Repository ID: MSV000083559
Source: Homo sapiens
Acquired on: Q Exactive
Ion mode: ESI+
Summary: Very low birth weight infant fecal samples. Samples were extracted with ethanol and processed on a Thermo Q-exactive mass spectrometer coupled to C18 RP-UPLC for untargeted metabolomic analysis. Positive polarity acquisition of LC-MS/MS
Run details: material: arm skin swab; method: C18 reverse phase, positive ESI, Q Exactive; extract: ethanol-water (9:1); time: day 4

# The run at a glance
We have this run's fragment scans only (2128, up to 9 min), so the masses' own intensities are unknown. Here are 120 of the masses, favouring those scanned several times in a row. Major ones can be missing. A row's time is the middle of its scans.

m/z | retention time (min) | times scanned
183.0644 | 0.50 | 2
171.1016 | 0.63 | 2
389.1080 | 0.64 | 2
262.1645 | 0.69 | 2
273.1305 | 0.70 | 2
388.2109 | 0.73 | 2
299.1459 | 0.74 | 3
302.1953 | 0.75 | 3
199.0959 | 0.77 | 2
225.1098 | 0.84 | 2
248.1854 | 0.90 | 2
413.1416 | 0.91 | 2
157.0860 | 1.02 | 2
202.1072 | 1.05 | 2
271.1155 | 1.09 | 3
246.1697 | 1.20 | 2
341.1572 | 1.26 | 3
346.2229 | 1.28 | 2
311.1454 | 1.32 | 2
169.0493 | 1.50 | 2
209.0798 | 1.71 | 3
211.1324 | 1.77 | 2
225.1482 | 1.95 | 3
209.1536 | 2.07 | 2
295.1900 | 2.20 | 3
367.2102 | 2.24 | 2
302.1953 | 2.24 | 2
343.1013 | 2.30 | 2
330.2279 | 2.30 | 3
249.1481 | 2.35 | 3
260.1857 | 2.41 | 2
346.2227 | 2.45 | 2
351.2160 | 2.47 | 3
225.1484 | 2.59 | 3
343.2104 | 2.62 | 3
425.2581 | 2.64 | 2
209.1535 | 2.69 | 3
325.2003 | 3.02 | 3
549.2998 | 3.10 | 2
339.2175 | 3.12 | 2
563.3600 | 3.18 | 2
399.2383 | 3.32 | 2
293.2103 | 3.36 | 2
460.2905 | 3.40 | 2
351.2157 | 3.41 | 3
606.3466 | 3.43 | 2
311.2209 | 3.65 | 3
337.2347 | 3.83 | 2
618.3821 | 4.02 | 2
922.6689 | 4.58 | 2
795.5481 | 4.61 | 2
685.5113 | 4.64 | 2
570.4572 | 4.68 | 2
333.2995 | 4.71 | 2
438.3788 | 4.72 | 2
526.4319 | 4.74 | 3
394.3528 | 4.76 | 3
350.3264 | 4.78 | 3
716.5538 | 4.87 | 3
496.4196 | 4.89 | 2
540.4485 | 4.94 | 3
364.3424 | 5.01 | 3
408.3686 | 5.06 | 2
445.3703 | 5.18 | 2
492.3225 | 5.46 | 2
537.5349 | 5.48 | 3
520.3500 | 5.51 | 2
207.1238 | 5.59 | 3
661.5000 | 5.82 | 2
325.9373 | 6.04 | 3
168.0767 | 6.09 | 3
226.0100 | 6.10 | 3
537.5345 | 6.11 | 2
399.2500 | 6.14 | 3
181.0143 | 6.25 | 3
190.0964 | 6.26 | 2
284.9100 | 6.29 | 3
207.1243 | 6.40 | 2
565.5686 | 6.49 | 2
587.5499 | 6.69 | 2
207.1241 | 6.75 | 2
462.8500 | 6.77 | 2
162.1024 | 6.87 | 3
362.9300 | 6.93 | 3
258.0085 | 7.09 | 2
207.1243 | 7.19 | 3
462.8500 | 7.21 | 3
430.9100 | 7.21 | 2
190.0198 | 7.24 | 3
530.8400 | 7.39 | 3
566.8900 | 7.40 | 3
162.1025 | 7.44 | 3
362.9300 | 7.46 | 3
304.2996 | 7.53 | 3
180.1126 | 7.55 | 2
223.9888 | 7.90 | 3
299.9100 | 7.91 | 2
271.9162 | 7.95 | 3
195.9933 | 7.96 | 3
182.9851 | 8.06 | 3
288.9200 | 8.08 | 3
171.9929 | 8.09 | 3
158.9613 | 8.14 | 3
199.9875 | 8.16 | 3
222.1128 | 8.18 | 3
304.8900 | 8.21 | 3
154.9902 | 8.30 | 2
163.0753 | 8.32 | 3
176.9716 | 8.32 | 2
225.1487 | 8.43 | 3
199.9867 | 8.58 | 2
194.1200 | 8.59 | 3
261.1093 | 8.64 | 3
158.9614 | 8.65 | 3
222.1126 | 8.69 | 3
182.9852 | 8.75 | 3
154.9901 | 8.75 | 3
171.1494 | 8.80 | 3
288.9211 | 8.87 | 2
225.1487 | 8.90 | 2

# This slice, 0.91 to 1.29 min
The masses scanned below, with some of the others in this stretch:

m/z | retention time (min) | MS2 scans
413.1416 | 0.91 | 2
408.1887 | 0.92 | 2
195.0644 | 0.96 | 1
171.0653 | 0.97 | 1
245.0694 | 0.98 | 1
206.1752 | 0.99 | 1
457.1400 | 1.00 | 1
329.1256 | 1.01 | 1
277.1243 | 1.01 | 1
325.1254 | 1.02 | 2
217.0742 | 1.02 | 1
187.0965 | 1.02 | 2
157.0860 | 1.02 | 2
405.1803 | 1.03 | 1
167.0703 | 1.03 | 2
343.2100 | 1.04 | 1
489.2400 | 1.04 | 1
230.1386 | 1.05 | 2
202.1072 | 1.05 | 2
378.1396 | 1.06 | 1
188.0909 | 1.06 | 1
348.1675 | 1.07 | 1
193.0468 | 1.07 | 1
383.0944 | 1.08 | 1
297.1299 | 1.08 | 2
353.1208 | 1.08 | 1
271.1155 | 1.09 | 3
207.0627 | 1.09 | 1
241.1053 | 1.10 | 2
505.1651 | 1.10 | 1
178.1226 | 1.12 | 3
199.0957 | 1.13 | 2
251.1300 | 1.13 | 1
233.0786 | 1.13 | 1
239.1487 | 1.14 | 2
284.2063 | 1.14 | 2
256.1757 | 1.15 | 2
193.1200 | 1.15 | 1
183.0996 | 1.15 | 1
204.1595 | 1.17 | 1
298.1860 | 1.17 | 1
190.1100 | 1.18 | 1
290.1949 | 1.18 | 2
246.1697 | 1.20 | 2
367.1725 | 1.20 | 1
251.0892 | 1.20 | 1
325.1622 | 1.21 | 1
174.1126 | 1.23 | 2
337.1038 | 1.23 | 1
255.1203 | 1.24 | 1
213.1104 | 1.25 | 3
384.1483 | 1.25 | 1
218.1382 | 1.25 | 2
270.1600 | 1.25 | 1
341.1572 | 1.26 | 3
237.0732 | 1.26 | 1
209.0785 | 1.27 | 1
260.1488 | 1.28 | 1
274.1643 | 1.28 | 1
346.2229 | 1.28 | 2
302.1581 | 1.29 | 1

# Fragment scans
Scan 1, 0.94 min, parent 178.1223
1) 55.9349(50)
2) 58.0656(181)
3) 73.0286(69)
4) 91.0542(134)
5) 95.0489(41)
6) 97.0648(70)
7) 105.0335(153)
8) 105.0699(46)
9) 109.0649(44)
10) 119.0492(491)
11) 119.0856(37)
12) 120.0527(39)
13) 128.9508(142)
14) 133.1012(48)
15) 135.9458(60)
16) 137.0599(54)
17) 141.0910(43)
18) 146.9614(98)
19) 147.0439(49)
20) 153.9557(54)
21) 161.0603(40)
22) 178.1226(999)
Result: The ion is C11H16NO+. (p = 0.97).
Peaks: 58.0656: C3H8N+; 91.0542: C7H7+; 95.0489: C6H7O+; 97.0648: C6H9O+; 105.0335: C7H5O+; 105.0699: C8H9+; 109.0649: C7H9O+; 119.0492: C8H7O+; 119.0856: C9H11+; 178.1226: C11H16NO+ (precursor)
Chance of each structure for C11H16NO [M]+: trimethyl(phenacyl)azanium, C[N+](C)(C)CC(=O)c1ccccc1 (0.18); something else (0.82)

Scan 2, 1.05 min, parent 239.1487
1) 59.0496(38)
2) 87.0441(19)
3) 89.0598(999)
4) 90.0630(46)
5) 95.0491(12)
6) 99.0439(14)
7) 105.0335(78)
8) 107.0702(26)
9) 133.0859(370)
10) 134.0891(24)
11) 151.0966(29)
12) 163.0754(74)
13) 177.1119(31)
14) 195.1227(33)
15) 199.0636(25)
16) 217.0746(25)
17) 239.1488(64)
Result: The ion is C10H23O6+. (p = 1.00). Class: Organooxygen compounds. May be an in-source fragment.
Peaks: 89.0598: C4H9O2+; 105.0335: C7H5O+; 239.1488: C10H23O6+ (precursor)

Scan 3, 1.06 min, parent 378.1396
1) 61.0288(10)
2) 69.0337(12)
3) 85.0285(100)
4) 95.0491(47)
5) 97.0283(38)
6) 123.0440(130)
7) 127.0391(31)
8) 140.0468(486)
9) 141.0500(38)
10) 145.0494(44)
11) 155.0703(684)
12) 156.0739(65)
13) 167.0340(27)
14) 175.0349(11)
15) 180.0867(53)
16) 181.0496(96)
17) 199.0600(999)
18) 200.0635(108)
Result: [M+NH4]+ of C15H20O10: Glucosyringic acid, COc1cc(C(=O)O)cc(OC)c1OC1OC(CO)C(O)C(O)C1O, or an isomer much like it. (p = 0.94). Class: Tannins.
Peaks: 85.0285: C4H5O2+; 95.0491: C6H7O+; 123.0440: C7H7O2+; 140.0468: C7H8O3+•; 145.0494: C6H9O4+; 155.0703: C8H11O3+; 180.0867: C6H14NO5+; 181.0496: C9H9O4+; 199.0600: C9H11O5+
Chance of each structure for C15H20O10 [M+NH4]+: Glucosyringic acid, COc1cc(C(=O)O)cc(OC)c1OC1OC(CO)C(O)C(O)C1O (0.40); Benzoic acid + 1O, 2MeO, O-Hex, COc1cc(C(=O)OC2OC(CO)C(O)C(O)C2O)cc(OC)c1O (0.12); something else (0.48)

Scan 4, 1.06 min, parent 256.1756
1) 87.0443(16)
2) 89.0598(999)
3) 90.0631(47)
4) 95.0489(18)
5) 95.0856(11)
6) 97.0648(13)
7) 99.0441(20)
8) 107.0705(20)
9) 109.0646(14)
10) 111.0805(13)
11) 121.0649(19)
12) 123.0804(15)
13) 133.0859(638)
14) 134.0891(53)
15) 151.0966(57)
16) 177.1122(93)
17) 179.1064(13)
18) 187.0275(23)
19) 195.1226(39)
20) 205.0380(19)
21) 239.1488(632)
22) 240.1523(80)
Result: Best structure, with high confidence: pentaethylene glycol, OCCOCCOCCOCCOCCO (C10H22O6, [M+NH4]+). (p = 0.90). Class: Organooxygen compounds.
Peaks: 89.0598: C4H9O2+ (piece *CCOCCO); 151.0966: C6H15O4+ (piece *OCCOCCOCCO); 177.1122: C8H17O4+ (piece *CCOCCOCCOCCO); 239.1488: C10H23O6+
Chance of each structure for C10H22O6 [M+NH4]+: pentaethylene glycol, OCCOCCOCCOCCOCCO (0.90); something else (0.10)

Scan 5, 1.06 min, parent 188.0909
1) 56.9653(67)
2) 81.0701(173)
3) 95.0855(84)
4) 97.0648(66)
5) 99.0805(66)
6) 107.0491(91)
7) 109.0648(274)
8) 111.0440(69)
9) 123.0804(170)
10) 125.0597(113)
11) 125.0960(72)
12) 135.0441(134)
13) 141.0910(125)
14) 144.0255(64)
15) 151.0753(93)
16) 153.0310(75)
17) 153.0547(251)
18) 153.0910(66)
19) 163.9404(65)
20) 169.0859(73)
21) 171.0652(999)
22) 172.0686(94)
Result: Ion C8H14NO4+, likely [M+NH4]+ of C8H10O4; structure open. (p = 0.96).
Peaks: 81.0701: C6H9+; 95.0855: C7H11+; 97.0648: C6H9O+; 99.0805: C6H11O+; 107.0491: C7H7O+; 109.0648: C7H9O+; 111.0440: C6H7O2+; 125.0597: C7H9O2+; 135.0441: C8H7O2+; 153.0547: C8H9O3+; 171.0652: C8H11O4+

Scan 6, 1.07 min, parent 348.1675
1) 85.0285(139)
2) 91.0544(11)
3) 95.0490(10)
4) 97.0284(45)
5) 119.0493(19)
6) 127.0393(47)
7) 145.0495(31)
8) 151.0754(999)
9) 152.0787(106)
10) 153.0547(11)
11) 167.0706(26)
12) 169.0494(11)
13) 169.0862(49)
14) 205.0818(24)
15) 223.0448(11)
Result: C15H22O8, [M+NH4]+: Homovanillyl alcohol 4-O-glucoside or an isomer (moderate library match). COc1cc(CCO)ccc1OC1OC(CO)C(O)C(O)C1O. Belongs to Organic oxygen compounds / Organooxygen compounds.
Peaks: 85.0285: C4H5O2+; 91.0544: C7H7+; 119.0493: C8H7O+; 145.0495: C6H9O4+; 151.0754: C9H11O2+; 169.0862: C9H13O3+

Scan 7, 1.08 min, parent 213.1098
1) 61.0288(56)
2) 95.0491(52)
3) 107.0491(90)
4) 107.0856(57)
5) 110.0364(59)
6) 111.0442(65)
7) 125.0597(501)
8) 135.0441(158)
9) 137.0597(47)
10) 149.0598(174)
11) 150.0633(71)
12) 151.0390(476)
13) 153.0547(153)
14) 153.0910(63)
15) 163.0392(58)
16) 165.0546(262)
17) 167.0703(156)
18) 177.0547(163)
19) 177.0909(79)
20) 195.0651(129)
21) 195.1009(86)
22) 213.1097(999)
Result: Tentative composition C9H18NaO4+. The call may need more than this one scan. Some main peaks are unassigned, so the spectrum may be mixed.

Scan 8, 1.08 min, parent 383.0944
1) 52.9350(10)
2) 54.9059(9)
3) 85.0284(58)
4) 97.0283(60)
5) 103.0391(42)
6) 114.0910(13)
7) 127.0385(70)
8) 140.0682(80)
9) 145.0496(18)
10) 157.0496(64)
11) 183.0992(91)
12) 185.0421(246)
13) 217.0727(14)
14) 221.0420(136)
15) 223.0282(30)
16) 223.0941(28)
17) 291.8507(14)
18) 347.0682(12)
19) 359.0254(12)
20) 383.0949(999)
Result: Appears at about the same time as scan 3, and the two masses fit one molecule, C15H20O10, as [M+NH4]+ there and [M+Na]+ here. So this ion is probably C15H20NaO10+.
Peaks: 85.0284: C4H5O2+; 97.0283: C5H5O2+; 103.0391: C4H7O3+; 127.0385: C6H7O3+; 145.0496: C6H9O4+; 157.0496: C7H9O4+; 183.0992: C8H16NaO3+; 185.0421: C6H10NaO5+; 221.0420: C9H10NaO5+; 223.0941: C10H16NaO4+; 383.0949: C15H20NaO10+ (precursor)
Chance of each structure for C15H20O10 [M+Na]+: Glucosyringic acid, COc1cc(C(=O)O)cc(OC)c1OC1OC(CO)C(O)C(O)C1O (0.06); Benzoic acid + 1O, 2MeO, O-Hex, COc1cc(C(=O)OC2OC(CO)C(O)C(O)C2O)cc(OC)c1O (0.04); something else (0.90)

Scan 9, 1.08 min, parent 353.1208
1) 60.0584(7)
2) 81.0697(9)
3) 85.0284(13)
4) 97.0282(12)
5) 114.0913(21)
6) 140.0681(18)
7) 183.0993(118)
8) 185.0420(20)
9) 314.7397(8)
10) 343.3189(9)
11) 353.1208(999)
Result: Elutes with scan 6, and together they fit one molecule, C15H22O8, as [M+NH4]+ there and [M+Na]+ here. The ion is then C15H22NaO8+.
Peaks: 81.0697: C6H9+; 85.0284: C4H5O2+; 97.0282: C5H5O2+; 183.0993: C8H16NaO3+; 185.0420: C6H10NaO5+; 353.1208: C15H22NaO8+ (precursor)

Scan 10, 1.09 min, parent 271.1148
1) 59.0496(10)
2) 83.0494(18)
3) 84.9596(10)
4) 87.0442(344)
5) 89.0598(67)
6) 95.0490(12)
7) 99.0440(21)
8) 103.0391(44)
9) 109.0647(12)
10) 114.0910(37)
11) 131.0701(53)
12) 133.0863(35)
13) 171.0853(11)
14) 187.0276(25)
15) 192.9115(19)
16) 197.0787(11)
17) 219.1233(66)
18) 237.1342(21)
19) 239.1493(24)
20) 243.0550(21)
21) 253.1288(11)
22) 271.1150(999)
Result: Tentative composition C11H20NaO6+. This ion alone may not settle the call. (p = 0.81).
Peaks: 83.0494: C5H7O+; 87.0442: C4H7O2+; 89.0598: C4H9O2+; 99.0440: C5H7O2+; 103.0391: C4H7O3+; 131.0701: C6H11O3+; 219.1233: C10H19O5+; 271.1150: C11H20NaO6+ (precursor)

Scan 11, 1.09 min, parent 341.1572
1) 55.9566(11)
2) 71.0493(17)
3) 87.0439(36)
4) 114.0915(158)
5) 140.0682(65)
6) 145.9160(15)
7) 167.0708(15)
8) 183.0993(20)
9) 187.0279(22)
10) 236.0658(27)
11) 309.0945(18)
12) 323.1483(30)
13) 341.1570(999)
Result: By mass alone: 114.0915 C6H12NO+, 87.0439 C4H7O2+. No confident formula. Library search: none.

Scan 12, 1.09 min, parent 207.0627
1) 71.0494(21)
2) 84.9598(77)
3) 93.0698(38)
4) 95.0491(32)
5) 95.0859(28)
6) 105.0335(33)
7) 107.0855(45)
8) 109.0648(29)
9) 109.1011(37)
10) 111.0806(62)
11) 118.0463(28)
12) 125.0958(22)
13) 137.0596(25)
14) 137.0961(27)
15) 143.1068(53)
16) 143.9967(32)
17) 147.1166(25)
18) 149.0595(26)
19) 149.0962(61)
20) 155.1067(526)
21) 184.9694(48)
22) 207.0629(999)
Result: Tentative composition C9H12NaO4+.

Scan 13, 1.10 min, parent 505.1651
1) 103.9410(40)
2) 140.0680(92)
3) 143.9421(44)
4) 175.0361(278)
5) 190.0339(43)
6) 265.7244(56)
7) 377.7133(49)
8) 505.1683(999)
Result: Tentative composition C23H30NaO11+. A better scan would help confirm this.

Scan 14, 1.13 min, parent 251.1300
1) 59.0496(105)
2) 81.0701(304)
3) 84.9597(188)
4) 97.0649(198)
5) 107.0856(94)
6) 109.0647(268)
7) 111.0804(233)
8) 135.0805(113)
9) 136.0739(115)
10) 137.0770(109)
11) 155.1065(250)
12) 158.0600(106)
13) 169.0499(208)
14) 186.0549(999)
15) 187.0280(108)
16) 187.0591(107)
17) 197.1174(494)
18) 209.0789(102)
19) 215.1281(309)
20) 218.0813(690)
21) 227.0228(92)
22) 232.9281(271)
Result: By mass alone: 107.0856 C8H11+, 81.0701 C6H9+, 59.0496 C3H7O+. No confident formula. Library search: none.

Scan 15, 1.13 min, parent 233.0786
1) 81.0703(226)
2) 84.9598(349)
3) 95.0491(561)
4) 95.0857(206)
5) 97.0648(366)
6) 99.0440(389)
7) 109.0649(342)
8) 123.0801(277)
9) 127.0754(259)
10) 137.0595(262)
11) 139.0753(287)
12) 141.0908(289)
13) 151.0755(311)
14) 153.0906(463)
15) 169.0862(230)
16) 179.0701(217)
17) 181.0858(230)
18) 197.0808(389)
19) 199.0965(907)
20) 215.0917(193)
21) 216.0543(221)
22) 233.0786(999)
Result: Tentative composition C11H14NaO4+. A better scan would help confirm this. (p = 0.87).
Peaks: 81.0703: C6H9+; 95.0491: C6H7O+; 95.0857: C7H11+; 97.0648: C6H9O+; 99.0440: C5H7O2+; 109.0649: C7H9O+; 127.0754: C7H11O2+; 137.0595: C8H9O2+; 139.0753: C8H11O2+; 141.0908: C8H13O2+; 151.0755: C9H11O2+; 153.0906: C9H13O2+; 169.0862: C9H13O3+; 179.0701: C10H11O3+; 181.0858: C10H13O3+; 197.0808: C10H13O4+; 233.0786: C11H14NaO4+ (precursor)

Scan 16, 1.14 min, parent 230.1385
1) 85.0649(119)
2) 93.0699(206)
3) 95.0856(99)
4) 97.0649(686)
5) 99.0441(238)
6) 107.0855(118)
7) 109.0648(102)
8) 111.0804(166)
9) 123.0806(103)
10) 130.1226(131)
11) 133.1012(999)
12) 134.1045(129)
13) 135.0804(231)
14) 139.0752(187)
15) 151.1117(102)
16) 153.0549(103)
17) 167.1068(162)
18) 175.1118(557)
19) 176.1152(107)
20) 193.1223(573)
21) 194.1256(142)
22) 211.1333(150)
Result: Ion C11H20NO4+, likely [M+NH4]+ of C11H16O4; structure open. (p = 0.98).
Peaks: 85.0649: C5H9O+; 93.0699: C7H9+; 95.0856: C7H11+; 97.0649: C6H9O+; 99.0441: C5H7O2+; 107.0855: C8H11+; 109.0648: C7H9O+; 111.0804: C7H11O+; 139.0752: C8H11O2+; 151.1117: C10H15O+; 153.0549: C8H9O3+; 167.1068: C10H15O2+

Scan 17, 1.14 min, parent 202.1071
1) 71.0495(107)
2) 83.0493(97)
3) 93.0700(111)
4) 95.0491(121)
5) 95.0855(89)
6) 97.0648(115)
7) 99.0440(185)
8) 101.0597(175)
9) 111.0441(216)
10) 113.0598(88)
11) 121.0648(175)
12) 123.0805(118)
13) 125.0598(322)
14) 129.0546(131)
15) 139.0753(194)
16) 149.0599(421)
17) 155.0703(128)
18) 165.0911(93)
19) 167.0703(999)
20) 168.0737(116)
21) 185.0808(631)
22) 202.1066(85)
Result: Ion C9H16NO4+, likely [M+NH4]+ of C9H12O4; structure open. (p = 0.93).
Peaks: 71.0495: C4H7O+; 83.0493: C5H7O+; 93.0700: C7H9+; 95.0491: C6H7O+; 95.0855: C7H11+; 97.0648: C6H9O+; 99.0440: C5H7O2+; 101.0597: C5H9O2+; 111.0441: C6H7O2+; 113.0598: C6H9O2+; 121.0648: C8H9O+; 125.0598: C7H9O2+; 129.0546: C6H9O3+; 139.0753: C8H11O2+; 149.0599: C9H9O2+; 155.0703: C8H11O3+; 167.0703: C9H11O3+; 185.0808: C9H13O4+; 202.1066: C9H16NO4+ (precursor)

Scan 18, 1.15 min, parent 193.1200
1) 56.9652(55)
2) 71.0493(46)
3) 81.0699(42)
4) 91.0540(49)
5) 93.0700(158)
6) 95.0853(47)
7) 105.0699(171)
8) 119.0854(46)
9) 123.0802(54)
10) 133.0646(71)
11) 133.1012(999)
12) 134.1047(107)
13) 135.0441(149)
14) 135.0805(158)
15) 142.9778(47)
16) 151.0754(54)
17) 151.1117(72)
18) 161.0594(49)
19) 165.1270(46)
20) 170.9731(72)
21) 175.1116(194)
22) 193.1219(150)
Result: Ion C12H17O2+, likely [M+H]+ of C12H16O2; structure open. (p = 0.70).
Peaks: 71.0493: C4H7O+; 81.0699: C6H9+; 91.0540: C7H7+; 93.0700: C7H9+; 95.0853: C7H11+; 105.0699: C8H9+; 119.0854: C9H11+; 133.0646: C9H9O+; 135.0441: C8H7O2+; 151.0754: C9H11O2+; 151.1117: C10H15O+; 165.1270: C11H17O+; 175.1116: C12H15O+; 193.1219: C12H17O2+ (precursor)

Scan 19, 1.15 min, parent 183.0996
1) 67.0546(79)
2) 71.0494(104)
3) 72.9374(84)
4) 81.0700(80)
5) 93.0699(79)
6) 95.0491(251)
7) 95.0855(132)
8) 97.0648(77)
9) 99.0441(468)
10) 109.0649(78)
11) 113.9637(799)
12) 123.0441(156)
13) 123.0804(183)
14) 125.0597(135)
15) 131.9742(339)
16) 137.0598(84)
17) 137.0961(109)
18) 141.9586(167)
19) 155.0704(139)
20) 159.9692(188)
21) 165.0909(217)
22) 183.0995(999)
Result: Tentative composition C6H11N6O+. A better scan would help confirm this.

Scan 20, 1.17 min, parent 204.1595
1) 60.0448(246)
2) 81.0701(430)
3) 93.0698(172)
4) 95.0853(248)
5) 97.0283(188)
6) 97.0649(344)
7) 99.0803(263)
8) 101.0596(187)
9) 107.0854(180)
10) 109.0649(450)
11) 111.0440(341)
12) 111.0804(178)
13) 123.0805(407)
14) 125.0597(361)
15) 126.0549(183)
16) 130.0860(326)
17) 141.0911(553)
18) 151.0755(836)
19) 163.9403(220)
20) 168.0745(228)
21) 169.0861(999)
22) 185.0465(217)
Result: Tentative composition C10H22NO3+. (p = 0.59).
Peaks: 81.0701: C6H9+; 93.0698: C7H9+; 95.0853: C7H11+; 97.0283: C5H5O2+; 97.0649: C6H9O+; 99.0803: C6H11O+; 101.0596: C5H9O2+; 107.0854: C8H11+; 109.0649: C7H9O+; 111.0440: C6H7O2+; 111.0804: C7H11O+; 141.0911: C8H13O2+

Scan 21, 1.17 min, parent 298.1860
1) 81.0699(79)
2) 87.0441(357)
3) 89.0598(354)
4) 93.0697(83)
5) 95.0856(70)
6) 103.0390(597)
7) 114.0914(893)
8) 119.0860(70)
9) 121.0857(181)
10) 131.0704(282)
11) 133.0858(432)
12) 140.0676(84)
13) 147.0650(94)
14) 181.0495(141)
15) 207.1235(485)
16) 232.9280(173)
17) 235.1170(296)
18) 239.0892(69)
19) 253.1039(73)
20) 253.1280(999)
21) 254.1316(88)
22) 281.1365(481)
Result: The ion is C12H28NO7+. A better scan would help confirm this. (p = 0.93).
Peaks: 81.0699: C6H9+; 87.0441: C4H7O2+; 89.0598: C4H9O2+; 93.0697: C7H9+; 95.0856: C7H11+; 103.0390: C4H7O3+; 119.0860: C9H11+; 131.0704: C6H11O3+; 147.0650: C6H11O4+; 207.1235: C9H19O5+; 235.1170: C10H19O6+; 253.1280: C10H21O7+

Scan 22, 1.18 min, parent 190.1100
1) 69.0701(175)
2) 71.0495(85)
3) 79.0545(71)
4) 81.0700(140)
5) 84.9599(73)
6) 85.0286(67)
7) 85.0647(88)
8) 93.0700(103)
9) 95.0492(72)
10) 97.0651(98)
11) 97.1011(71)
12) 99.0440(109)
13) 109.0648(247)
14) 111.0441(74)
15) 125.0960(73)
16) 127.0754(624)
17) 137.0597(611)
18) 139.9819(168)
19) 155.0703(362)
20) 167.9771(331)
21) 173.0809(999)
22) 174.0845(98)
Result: By mass alone: 97.1011 C7H13+, 81.0700 C6H9+, 69.0701 C5H9+. No confident formula. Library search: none.

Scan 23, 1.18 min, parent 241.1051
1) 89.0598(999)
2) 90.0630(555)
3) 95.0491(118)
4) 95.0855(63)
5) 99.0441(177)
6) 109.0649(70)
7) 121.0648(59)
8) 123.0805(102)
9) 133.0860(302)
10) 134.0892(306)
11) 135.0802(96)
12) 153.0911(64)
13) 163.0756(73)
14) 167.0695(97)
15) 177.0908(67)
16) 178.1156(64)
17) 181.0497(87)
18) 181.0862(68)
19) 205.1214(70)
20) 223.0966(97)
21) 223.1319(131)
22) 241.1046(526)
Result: By mass alone: 95.0855 C7H11+, 89.0598 C4H9O2+. Commonly read as 89.0598 (polyethylene glycol unit), though other structures fit. No confident formula. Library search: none.

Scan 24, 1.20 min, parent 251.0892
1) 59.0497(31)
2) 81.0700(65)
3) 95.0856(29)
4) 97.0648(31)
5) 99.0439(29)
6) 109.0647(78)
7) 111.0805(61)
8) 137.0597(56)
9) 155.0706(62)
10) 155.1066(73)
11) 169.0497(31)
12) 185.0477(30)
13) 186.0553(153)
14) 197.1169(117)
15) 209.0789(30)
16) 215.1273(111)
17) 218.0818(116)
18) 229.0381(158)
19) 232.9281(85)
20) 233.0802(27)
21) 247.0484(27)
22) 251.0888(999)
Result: Tentative composition C11H16NaO5+. A better scan would help confirm this.

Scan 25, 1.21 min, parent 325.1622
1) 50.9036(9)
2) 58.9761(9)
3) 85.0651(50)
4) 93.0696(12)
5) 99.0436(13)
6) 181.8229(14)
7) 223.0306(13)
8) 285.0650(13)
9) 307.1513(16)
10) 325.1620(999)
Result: Tentative composition C15H26NaO6+. (p = 0.78).
Peaks: 85.0651: C5H9O+; 93.0696: C7H9+; 99.0436: C5H7O2+; 307.1513: C15H24NaO5+; 325.1620: C15H26NaO6+ (precursor)
Chance of each structure for C15H26O6 [M+Na]+: CC(=O)CC1OCC(CC2OC2C(C)C(C)O)C(O)C1O (0.11); something else (0.89)

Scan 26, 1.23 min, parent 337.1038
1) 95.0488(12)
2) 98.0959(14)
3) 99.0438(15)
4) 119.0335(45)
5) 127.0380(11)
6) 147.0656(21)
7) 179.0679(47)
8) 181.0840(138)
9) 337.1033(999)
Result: Tentative composition C18H18NaO5+.

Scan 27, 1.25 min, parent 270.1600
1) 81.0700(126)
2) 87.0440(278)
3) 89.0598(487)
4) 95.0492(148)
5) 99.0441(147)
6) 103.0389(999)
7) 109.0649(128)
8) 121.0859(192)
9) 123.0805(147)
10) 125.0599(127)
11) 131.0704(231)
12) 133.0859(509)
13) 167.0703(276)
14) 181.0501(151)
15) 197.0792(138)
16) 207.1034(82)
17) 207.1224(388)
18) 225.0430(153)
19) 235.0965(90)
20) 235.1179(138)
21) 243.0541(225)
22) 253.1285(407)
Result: By mass alone: 89.0598 C4H9O2+, 81.0700 C6H9+. Commonly read as 89.0598 (polyethylene glycol unit), though other structures fit. No confident formula. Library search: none.

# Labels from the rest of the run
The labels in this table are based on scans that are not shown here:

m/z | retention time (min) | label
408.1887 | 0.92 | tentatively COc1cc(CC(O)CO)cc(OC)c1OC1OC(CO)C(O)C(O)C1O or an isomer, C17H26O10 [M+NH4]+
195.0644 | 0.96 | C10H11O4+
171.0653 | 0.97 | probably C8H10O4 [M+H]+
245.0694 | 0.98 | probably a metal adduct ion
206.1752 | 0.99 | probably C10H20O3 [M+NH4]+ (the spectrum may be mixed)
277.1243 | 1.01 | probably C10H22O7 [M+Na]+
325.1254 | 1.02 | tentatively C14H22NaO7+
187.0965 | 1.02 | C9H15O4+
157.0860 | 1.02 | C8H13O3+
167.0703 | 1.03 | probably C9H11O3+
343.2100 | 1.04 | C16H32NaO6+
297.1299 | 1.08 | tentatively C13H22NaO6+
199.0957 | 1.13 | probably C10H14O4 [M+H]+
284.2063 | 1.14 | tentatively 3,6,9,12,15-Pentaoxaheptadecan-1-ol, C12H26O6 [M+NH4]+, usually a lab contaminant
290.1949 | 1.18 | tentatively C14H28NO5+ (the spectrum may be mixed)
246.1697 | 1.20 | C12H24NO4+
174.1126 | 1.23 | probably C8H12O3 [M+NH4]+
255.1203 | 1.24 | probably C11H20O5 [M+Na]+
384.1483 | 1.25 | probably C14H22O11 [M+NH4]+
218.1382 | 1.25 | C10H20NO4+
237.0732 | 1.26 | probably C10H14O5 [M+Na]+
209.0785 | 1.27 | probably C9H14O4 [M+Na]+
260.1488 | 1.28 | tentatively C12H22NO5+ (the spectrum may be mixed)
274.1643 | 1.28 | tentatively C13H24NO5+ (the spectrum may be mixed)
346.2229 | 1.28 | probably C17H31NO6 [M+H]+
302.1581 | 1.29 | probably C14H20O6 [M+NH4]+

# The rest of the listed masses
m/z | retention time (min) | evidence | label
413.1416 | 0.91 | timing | probably [M+Na]+ of the molecule that gives 408.1887 (tentatively COc1cc(CC(O)CO)cc(OC)c1OC1OC(CO)C(O)C(O)C1O or an isomer)
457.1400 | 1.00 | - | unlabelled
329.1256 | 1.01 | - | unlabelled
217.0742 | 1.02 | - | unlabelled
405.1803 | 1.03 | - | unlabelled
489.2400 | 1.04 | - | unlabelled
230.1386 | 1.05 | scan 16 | probably C11H16O4 [M+NH4]+
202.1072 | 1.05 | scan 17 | probably C9H12O4 [M+NH4]+
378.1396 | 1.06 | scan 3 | Glucosyringic acid or an isomer, C15H20O10 [M+NH4]+
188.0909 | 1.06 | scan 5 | probably C8H10O4 [M+NH4]+
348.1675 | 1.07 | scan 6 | tentatively Homovanillyl alcohol 4-O-glucoside or an isomer, C15H22O8 [M+NH4]+
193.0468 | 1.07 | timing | probably [M+Na]+ of the molecule that gives 188.0909 (C8H10O4)
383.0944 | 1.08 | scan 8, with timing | probably [M+Na]+ of the molecule that gives 378.1396 (Glucosyringic acid or an isomer)
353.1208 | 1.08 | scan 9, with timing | probably [M+Na]+ of the molecule that gives 348.1675 (tentatively Homovanillyl alcohol 4-O-glucoside or an isomer)
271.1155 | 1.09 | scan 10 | tentatively C11H20NaO6+
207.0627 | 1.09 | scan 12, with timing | probably [M+Na]+ of the molecule that gives 202.1072 (C9H12O4)
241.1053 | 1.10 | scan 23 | unlabelled
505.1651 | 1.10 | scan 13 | tentatively C23H30NaO11+
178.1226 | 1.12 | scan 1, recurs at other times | C11H16NO+ (perhaps background, or a peak's tail)
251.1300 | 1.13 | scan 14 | unlabelled
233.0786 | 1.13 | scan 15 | tentatively C11H14NaO4+
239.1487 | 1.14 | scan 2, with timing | probably [M+H]+ of the molecule that gives 256.1757 (pentaethylene glycol), usually a lab contaminant
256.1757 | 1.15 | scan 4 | pentaethylene glycol, C10H22O6 [M+NH4]+, usually a lab contaminant
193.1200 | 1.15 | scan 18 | probably C12H16O2 [M+H]+
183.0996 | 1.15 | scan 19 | tentatively C6H11N6O+
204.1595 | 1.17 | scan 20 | tentatively C10H22NO3+
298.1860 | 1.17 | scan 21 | probably C12H28NO7+
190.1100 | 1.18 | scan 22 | unlabelled
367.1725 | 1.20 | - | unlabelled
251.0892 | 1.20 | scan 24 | tentatively C11H16NaO5+
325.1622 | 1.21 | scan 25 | tentatively C15H26NaO6+
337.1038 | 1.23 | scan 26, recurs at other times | tentatively C18H18NaO5+ (perhaps background, or a peak's tail)
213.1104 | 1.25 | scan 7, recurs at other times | tentatively C9H18NaO4+ (the spectrum may be mixed) (perhaps background, or a peak's tail)
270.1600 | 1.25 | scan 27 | unlabelled
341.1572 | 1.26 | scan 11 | unlabelled

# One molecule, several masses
- At 0.92 min, 2 masses probably come from one molecule, tentatively COc1cc(CC(O)CO)cc(OC)c1OC1OC(CO)C(O)C(O)C1O or an isomer (C17H26O10): 408.1887 [M+NH4]+ and 413.1416 [M+Na]+.
- At 1.05 min, 2 masses probably come from one molecule, C9H12O4: 202.1072 [M+NH4]+ and 207.0627 [M+Na]+.
- At 1.06 min, 2 masses probably come from one molecule, Glucosyringic acid or an isomer (C15H20O10): 378.1396 [M+NH4]+ and 383.0944 [M+Na]+.
- At 1.06 min, 2 masses probably come from one molecule, C8H10O4: 188.0909 [M+NH4]+ and 193.0468 [M+Na]+.
- At 1.07 min, 2 masses probably come from one molecule, tentatively Homovanillyl alcohol 4-O-glucoside or an isomer (C15H22O8): 348.1675 [M+NH4]+ and 353.1208 [M+Na]+.
- At 1.15 min, 2 masses probably come from one molecule, pentaethylene glycol (C10H22O6), usually a lab contaminant: 256.1757 [M+NH4]+ and 239.1487 [M+H]+.